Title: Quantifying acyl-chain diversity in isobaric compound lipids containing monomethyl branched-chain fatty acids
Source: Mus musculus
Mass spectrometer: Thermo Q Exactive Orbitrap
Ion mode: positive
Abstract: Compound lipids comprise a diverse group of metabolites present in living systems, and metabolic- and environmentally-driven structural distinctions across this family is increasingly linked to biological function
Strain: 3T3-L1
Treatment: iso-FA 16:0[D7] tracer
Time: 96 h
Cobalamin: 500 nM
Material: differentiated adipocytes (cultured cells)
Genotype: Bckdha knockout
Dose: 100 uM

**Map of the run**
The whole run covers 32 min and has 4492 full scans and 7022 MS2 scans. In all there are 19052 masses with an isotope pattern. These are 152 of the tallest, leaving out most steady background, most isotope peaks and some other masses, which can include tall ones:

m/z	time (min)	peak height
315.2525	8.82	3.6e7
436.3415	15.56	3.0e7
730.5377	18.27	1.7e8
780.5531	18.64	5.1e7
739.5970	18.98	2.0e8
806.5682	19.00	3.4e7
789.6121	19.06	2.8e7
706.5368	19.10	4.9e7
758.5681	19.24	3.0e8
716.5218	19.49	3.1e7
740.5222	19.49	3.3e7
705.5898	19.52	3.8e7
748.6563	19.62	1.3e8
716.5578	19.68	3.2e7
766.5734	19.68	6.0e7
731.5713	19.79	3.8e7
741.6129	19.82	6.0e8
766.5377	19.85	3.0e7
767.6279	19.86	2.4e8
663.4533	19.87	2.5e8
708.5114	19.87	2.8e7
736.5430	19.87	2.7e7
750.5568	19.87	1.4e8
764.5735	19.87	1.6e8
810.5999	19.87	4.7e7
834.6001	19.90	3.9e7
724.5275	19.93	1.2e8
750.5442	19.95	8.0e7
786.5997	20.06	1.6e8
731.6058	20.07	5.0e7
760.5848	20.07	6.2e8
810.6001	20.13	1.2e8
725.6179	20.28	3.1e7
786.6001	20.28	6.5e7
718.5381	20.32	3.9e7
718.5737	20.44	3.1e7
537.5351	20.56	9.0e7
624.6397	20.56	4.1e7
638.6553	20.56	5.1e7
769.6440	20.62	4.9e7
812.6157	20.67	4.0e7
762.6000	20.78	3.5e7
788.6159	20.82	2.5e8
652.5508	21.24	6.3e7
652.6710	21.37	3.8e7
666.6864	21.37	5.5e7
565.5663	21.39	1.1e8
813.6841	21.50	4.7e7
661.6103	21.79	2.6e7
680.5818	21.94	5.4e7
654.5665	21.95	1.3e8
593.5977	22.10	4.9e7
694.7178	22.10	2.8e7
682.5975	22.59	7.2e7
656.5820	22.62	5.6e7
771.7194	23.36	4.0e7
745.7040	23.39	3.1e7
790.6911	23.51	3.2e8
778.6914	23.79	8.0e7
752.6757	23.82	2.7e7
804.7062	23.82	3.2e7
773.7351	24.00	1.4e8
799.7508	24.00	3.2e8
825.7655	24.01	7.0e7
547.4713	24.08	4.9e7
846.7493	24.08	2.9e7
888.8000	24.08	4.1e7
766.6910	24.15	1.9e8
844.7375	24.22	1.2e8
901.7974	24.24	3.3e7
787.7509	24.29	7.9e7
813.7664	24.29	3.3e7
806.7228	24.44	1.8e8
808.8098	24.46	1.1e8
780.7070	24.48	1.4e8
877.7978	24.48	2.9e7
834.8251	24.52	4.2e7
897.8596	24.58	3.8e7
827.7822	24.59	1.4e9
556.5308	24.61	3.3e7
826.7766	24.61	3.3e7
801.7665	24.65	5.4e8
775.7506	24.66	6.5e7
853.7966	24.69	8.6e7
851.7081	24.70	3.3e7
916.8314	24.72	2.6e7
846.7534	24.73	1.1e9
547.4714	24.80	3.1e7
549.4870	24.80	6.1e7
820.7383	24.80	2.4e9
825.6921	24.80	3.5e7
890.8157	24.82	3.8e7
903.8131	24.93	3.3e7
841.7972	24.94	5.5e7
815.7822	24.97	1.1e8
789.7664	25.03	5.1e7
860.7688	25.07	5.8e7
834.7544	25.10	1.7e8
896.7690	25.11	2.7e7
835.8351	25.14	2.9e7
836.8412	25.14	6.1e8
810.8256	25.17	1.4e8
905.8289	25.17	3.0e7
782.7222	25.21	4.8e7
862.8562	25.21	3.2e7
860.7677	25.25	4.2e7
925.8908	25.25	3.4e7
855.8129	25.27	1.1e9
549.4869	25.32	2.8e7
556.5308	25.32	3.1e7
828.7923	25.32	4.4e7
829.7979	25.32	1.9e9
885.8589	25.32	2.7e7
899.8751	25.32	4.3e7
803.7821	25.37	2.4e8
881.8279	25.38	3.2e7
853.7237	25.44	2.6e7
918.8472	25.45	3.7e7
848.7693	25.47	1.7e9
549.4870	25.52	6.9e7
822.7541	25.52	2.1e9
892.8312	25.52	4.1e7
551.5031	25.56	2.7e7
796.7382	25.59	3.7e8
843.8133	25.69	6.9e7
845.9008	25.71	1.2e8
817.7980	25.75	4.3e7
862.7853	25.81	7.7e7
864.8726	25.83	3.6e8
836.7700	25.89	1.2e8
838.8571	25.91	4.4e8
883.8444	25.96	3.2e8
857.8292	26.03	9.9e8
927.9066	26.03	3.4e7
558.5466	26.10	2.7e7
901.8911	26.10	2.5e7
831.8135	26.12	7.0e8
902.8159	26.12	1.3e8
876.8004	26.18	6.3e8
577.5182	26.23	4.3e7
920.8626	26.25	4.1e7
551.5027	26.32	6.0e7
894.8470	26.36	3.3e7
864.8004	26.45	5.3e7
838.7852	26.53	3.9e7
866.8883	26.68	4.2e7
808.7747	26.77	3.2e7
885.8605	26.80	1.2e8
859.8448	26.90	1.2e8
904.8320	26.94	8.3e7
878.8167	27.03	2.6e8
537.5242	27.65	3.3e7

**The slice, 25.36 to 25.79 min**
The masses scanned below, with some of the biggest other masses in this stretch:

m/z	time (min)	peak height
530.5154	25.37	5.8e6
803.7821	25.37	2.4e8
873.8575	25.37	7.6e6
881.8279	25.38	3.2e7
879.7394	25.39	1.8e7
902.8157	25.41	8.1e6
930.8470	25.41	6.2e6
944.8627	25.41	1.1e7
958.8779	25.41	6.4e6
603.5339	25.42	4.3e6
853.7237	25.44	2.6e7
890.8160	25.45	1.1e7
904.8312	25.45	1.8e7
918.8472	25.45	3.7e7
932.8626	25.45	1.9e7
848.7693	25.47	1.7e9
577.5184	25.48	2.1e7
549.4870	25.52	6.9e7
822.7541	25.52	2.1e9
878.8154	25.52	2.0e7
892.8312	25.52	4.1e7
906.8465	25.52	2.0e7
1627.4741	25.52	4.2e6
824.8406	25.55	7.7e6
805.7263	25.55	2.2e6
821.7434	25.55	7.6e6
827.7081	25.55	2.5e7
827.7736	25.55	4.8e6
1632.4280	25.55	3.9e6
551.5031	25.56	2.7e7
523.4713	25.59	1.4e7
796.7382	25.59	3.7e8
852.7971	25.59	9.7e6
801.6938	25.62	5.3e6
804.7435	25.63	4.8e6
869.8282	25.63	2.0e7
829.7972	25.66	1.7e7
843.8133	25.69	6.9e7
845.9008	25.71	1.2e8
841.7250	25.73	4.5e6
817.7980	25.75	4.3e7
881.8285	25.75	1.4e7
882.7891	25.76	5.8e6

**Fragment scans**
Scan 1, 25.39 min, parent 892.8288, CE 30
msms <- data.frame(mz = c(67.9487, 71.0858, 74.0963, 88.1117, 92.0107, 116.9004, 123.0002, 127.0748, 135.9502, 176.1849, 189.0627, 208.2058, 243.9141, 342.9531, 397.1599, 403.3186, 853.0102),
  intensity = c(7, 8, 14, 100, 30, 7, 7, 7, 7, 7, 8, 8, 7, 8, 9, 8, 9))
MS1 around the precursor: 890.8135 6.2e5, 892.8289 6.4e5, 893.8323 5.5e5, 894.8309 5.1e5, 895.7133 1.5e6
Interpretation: Ion formula probably C56H110NO6+. A better scan would help confirm this. Estimated probability 0.78.
Assigned peaks:
- 71.0858 C5H11+
- 127.0748 C7H11O2+
- 208.2058 C14H26N+
- 403.3186 C26H43O3+

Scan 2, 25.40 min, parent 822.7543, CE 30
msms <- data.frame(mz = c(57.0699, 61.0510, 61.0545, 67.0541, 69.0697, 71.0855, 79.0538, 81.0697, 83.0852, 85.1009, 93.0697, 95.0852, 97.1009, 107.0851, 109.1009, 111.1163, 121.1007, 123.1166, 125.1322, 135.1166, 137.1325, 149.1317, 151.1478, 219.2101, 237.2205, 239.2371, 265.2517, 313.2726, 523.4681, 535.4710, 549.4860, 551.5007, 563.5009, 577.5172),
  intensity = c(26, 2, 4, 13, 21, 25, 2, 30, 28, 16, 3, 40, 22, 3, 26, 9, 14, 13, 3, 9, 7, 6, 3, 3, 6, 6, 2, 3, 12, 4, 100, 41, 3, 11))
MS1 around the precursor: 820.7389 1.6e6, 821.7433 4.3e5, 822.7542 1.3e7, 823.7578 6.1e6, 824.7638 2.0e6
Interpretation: [M+NH4]+ of TG 48:1, C51H96O6 (rule-based lipid annotation). Sum composition; the individual chains are not resolved.
Assigned peaks:
- 57.0699 C4H9+
- 67.0541 C5H7+
- 69.0697 C5H9+
- 71.0855 C5H11+
- 81.0697 C6H9+
- 83.0852 C6H11+
- 85.1009 C6H13+
- 95.0852 C7H11+
- 97.1009 C7H13+
- 109.1009 C8H13+
- 111.1163 C8H15+
- 121.1007 C9H13+
- 123.1166 C9H15+
- 135.1166 C10H15+
- 137.1325 C10H17+
- 149.1317 C11H17+
- 237.2205 C16H29O+
- 239.2371 C16H31O+
- 549.4860 C35H65O4+
- 551.5007 C35H67O4+
- 577.5172 C37H69O4+

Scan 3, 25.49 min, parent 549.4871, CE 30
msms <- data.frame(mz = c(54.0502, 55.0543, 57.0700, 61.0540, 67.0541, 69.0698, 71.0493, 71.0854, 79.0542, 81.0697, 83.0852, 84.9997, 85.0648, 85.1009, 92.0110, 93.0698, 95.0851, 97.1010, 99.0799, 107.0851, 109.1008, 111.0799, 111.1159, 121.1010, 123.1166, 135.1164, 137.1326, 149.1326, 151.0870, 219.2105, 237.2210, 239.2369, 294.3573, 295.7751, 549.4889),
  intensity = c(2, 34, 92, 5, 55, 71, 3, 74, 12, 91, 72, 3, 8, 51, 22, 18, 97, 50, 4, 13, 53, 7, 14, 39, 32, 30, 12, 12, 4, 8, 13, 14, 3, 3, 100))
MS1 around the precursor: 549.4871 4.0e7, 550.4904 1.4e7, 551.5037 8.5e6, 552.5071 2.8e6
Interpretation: Elutes with scan 2, whose fragments include this mass, so it may be a piece broken off in the ion source. From this scan alone: The ion is C35H65O4+. Estimated probability 1.00. Likely class: Glycerolipids.
Assigned peaks:
- 55.0543 C4H7+
- 57.0700 C4H9+
- 67.0541 C5H7+
- 69.0698 C5H9+
- 71.0854 C5H11+
- 79.0542 C6H7+
- 81.0697 C6H9+
- 83.0852 C6H11+
- 85.0648 C5H9O+
- 85.1009 C6H13+
- 93.0698 C7H9+
- 95.0851 C7H11+
- 97.1010 C7H13+
- 99.0799 C6H11O+
- 107.0851 C8H11+
- 109.1008 C8H13+
- 111.0799 C7H11O+
- 111.1159 C8H15+
- 121.1010 C9H13+
- 123.1166 C9H15+
- 135.1164 C10H15+
- 137.1326 C10H17+
- 149.1326 C11H17+
- 219.2105 C16H27+
- 237.2210 C16H29O+
- 239.2369 C16H31O+
- 549.4889 precursor

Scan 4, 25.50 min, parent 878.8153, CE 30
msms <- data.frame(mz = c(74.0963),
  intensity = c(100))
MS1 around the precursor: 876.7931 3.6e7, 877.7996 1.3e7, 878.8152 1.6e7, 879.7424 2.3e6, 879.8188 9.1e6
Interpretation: Ion formula probably C55H108NO6+. Estimated probability 0.84.

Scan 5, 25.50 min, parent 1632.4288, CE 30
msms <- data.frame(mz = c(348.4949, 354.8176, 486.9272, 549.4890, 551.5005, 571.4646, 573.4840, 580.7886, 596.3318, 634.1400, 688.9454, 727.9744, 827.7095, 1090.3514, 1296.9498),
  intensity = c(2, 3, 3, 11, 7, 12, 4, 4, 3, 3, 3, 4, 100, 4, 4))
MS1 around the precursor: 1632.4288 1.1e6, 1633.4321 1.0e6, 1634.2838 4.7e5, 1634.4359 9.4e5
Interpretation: Elutes with scan 2, and together they fit one molecule, C51H96O6, as [M+NH4]+ there and [2M+Na]+ here. The ion is then C102H192NaO12+.

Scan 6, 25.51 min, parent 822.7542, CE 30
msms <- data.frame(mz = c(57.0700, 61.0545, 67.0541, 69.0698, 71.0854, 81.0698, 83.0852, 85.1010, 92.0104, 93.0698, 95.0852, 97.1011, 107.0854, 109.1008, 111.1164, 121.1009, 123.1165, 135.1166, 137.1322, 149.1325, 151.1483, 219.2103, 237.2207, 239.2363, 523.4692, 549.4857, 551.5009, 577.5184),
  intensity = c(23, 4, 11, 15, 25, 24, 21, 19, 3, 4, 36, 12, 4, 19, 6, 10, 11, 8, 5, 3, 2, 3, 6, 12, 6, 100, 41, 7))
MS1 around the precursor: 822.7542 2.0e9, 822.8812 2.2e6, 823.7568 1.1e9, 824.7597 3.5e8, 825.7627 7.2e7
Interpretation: triacylglycerol; TG 48:1; C51H96O6; [M+NH4]+.
Assigned peaks:
- 57.0700 C4H9+
- 67.0541 C5H7+
- 69.0698 C5H9+
- 71.0854 C5H11+
- 81.0698 C6H9+
- 83.0852 C6H11+
- 85.1010 C6H13+
- 95.0852 C7H11+
- 97.1011 C7H13+
- 107.0854 C8H11+
- 109.1008 C8H13+
- 111.1164 C8H15+
- 121.1009 C9H13+
- 123.1165 C9H15+
- 135.1166 C10H15+
- 137.1322 C10H17+
- 237.2207 C16H29O+
- 239.2363 C16H31O+
- 523.4692 C33H63O4+
- 549.4857 C35H65O4+
- 551.5009 C35H67O4+
- 577.5184 C37H69O4+

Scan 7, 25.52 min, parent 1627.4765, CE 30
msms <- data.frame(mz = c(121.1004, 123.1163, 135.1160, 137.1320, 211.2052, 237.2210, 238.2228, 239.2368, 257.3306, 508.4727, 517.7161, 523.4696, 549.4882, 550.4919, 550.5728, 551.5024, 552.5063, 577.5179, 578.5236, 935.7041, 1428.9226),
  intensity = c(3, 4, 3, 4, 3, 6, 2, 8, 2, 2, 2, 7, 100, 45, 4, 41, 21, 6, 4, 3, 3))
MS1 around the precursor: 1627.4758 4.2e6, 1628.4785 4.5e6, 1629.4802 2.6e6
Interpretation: Appears at about the same time as scan 2, and the two masses fit one molecule, C51H96O6, as [M+NH4]+ there and [2M+NH4]+ here. That would make the ion C102H196NO12+.

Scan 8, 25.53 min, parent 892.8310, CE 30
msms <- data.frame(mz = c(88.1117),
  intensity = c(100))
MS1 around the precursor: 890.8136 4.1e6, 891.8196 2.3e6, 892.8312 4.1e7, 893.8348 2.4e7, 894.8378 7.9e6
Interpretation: Ion formula probably C56H110NO6+. A better scan would help confirm this. Estimated probability 0.82.

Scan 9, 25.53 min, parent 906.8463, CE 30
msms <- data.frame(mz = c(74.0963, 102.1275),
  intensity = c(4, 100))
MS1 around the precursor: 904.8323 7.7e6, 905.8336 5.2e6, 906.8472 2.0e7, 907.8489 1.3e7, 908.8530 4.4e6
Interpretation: Ion formula probably C57H112NO6+. Estimated probability 0.84. Likely class: Glycerolipids.

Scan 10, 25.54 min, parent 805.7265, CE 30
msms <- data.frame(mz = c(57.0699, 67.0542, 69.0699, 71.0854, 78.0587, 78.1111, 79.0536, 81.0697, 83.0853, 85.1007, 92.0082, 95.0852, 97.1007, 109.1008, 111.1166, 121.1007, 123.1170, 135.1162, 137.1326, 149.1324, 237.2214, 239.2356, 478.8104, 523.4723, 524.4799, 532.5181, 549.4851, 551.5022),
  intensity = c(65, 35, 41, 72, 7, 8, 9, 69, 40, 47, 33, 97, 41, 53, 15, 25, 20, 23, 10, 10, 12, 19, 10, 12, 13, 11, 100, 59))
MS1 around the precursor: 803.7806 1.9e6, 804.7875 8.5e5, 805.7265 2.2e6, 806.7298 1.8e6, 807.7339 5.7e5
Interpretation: Appears at about the same time as scan 2, and the two masses fit one molecule, C51H96O6, as [M+NH4]+ there and [M+H]+ here. The ion is then C51H97O6+.
Assigned peaks:
- 57.0699 C4H9+
- 67.0542 C5H7+
- 69.0699 C5H9+
- 71.0854 C5H11+
- 79.0536 C6H7+
- 81.0697 C6H9+
- 83.0853 C6H11+
- 85.1007 C6H13+
- 95.0852 C7H11+
- 97.1007 C7H13+
- 109.1008 C8H13+
- 111.1166 C8H15+
- 121.1007 C9H13+
- 123.1170 C9H15+
- 135.1162 C10H15+
- 137.1326 C10H17+
- 149.1324 C11H17+
- 237.2214 C16H29O+
- 239.2356 C16H31O+
- 523.4723 C33H63O4+
- 549.4851 C35H65O4+
- 551.5022 C35H67O4+

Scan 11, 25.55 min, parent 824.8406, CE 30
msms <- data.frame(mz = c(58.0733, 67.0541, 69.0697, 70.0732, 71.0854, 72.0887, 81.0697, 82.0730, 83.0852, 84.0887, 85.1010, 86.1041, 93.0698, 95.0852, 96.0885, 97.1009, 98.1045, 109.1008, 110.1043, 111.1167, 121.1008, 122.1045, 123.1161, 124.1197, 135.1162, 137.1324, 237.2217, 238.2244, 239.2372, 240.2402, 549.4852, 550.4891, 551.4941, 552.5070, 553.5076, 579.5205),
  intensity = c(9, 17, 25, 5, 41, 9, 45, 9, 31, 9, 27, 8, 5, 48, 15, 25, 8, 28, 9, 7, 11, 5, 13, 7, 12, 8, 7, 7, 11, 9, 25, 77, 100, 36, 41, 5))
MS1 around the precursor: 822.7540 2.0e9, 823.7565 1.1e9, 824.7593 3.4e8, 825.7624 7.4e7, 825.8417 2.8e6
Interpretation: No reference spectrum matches. Formula: undetermined. Low-mass fragments fit 137.1324 C10H17+, 135.1162 C10H15+, 123.1161 C9H15+, 121.1008 C9H13+, 111.1167 C8H15+, 109.1008 C8H13+, 97.1009 C7H13+, 95.0852 C7H11+, 85.1010 C6H13+, 83.0852 C6H11+, 81.0697 C6H9+, 71.0854 C5H11+, 69.0697 C5H9+, 67.0541 C5H7+. The spectrum may be mixed.

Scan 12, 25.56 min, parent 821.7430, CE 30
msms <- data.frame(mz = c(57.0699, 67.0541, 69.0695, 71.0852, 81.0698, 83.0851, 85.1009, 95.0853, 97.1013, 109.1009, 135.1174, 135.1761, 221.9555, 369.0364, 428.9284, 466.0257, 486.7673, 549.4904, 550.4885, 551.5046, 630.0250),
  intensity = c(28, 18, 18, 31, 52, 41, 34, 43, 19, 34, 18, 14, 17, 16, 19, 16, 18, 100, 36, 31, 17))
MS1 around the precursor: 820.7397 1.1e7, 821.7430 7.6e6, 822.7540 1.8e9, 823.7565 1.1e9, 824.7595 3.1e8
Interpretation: Ion formula probably C51H98NO6+. What was isolated is the M+1 isotope of that ion. Estimated probability 0.89.

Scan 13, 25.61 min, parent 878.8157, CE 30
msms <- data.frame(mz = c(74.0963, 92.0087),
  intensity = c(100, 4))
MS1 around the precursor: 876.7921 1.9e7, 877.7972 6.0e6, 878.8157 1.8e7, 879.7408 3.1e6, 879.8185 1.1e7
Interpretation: Ion formula probably C55H108NO6+. Estimated probability 0.84.

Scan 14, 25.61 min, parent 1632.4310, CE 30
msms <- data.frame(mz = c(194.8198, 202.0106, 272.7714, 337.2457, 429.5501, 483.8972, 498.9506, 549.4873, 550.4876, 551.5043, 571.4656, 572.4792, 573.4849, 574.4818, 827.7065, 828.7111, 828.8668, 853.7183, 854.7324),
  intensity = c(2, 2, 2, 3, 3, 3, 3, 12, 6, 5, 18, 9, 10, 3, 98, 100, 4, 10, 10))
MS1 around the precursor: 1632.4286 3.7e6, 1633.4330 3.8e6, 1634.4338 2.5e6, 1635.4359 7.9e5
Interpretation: This mass peaks at the same time as that of scan 2, and together they fit one molecule, C51H96O6, as [M+NH4]+ there and [2M+Na]+ here. So this ion is probably C102H192NaO12+.

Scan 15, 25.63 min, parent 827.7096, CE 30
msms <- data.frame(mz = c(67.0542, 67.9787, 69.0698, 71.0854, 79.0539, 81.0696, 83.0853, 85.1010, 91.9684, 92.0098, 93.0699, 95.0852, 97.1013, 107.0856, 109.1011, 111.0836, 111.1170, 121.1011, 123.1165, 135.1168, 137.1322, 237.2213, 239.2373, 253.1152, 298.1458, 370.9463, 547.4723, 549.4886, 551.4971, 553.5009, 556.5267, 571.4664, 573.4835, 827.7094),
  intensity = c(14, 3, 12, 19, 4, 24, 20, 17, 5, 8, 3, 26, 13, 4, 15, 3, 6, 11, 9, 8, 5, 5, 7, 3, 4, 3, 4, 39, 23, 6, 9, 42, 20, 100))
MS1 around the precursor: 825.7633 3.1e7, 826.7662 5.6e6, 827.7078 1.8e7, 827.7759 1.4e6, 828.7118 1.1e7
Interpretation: This mass peaks at the same time as that of scan 2, and the two masses fit one molecule, C51H96O6, as [M+NH4]+ there and [M+Na]+ here. So this ion is probably C51H96NaO6+.
Assigned peaks:
- 67.0542 C5H7+
- 69.0698 C5H9+
- 71.0854 C5H11+
- 79.0539 C6H7+
- 81.0696 C6H9+
- 83.0853 C6H11+
- 85.1010 C6H13+
- 93.0699 C7H9+
- 95.0852 C7H11+
- 97.1013 C7H13+
- 107.0856 C8H11+
- 109.1011 C8H13+
- 111.1170 C8H15+
- 121.1011 C9H13+
- 123.1165 C9H15+
- 135.1168 C10H15+
- 137.1322 C10H17+
- 237.2213 C16H29O+
- 239.2373 C16H31O+
- 547.4723 C35H63O4+
- 571.4664 C35H64NaO4+
- 573.4835 C35H66NaO4+
- 827.7094 precursor

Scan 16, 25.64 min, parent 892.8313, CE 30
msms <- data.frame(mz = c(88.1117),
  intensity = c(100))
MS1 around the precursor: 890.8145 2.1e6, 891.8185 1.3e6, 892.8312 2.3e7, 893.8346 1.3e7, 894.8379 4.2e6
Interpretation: Ion formula probably C56H110NO6+. A better scan would help confirm this. Estimated probability 0.82.

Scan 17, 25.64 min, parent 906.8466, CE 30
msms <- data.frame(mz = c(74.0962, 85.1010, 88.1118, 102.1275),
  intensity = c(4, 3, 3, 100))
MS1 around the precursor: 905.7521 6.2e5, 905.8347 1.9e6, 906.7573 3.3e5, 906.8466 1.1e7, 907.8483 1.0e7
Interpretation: Ion formula probably C57H112NO6+. Estimated probability 0.84. Likely class: Glycerolipids.

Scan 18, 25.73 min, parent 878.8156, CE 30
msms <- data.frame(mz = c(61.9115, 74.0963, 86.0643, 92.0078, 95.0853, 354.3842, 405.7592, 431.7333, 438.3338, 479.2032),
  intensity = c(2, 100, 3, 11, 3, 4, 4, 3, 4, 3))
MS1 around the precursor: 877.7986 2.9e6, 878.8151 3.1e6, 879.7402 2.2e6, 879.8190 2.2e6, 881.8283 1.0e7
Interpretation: Ion formula probably C55H108NO6+. Estimated probability 0.83.

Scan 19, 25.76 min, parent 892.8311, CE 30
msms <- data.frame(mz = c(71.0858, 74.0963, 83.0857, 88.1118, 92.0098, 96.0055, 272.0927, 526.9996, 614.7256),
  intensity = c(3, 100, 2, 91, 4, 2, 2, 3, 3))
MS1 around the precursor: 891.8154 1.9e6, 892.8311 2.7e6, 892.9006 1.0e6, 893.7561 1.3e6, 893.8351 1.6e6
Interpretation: Ion formula probably C56H110NO6+. Estimated probability 0.84. Likely class: Glycerolipids.

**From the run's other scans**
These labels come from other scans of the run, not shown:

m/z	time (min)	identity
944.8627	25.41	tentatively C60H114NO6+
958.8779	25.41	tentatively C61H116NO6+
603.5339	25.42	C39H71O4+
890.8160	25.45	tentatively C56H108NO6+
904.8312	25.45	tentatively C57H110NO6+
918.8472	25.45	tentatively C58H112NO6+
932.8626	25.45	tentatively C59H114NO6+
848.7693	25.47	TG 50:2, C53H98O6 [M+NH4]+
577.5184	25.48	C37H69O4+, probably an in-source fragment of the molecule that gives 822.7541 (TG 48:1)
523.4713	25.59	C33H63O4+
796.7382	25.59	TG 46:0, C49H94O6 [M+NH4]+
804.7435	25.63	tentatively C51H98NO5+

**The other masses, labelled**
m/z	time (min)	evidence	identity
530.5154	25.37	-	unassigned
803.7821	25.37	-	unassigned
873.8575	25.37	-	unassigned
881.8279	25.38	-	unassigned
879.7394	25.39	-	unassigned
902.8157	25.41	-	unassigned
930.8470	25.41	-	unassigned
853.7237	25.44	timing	probably [M+Na]+ of the molecule that gives 848.7693 (TG 50:2)
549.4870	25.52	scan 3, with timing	C35H65O4+, probably an in-source fragment of the molecule that gives 822.7541 (TG 48:1)
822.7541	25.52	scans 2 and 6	TG 48:1, C51H96O6 [M+NH4]+
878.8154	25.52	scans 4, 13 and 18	tentatively C55H108NO6+
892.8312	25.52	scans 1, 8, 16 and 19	tentatively C56H110NO6+
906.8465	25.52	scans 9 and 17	tentatively C57H112NO6+
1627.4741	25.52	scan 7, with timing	probably [2M+NH4]+ of the molecule that gives 822.7541 (TG 48:1)
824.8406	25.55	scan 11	unassigned
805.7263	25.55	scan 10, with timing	probably [M+H]+ of the molecule that gives 822.7541 (TG 48:1)
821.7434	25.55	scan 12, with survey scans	probably an isotope peak of 820.7398
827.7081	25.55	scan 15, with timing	probably [M+Na]+ of the molecule that gives 822.7541 (TG 48:1)
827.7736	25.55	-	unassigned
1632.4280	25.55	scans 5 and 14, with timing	probably [2M+Na]+ of the molecule that gives 822.7541 (TG 48:1)
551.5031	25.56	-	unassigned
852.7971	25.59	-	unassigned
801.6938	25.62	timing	probably [M+Na]+ of the molecule that gives 796.7382 (TG 46:0)
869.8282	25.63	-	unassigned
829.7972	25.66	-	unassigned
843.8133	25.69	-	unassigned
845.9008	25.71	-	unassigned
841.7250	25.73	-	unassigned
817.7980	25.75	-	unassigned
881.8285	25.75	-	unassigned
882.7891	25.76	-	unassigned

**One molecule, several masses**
- At 25.47 min, 2 masses probably come from one molecule, TG 50:2 (C53H98O6): 848.7693 [M+NH4]+ and 853.7237 [M+Na]+.
- At 25.52 min, 7 masses probably come from one molecule, TG 48:1 (C51H96O6): 822.7541 [M+NH4]+, 805.7263 [M+H]+, 827.7081 [M+Na]+, 1632.4280 [2M+Na]+, 1627.4741 [2M+NH4]+, 549.4870 fragment and 577.5184 fragment.
- At 25.59 min, 2 masses probably come from one molecule, TG 46:0 (C49H94O6): 796.7382 [M+NH4]+ and 801.6938 [M+Na]+.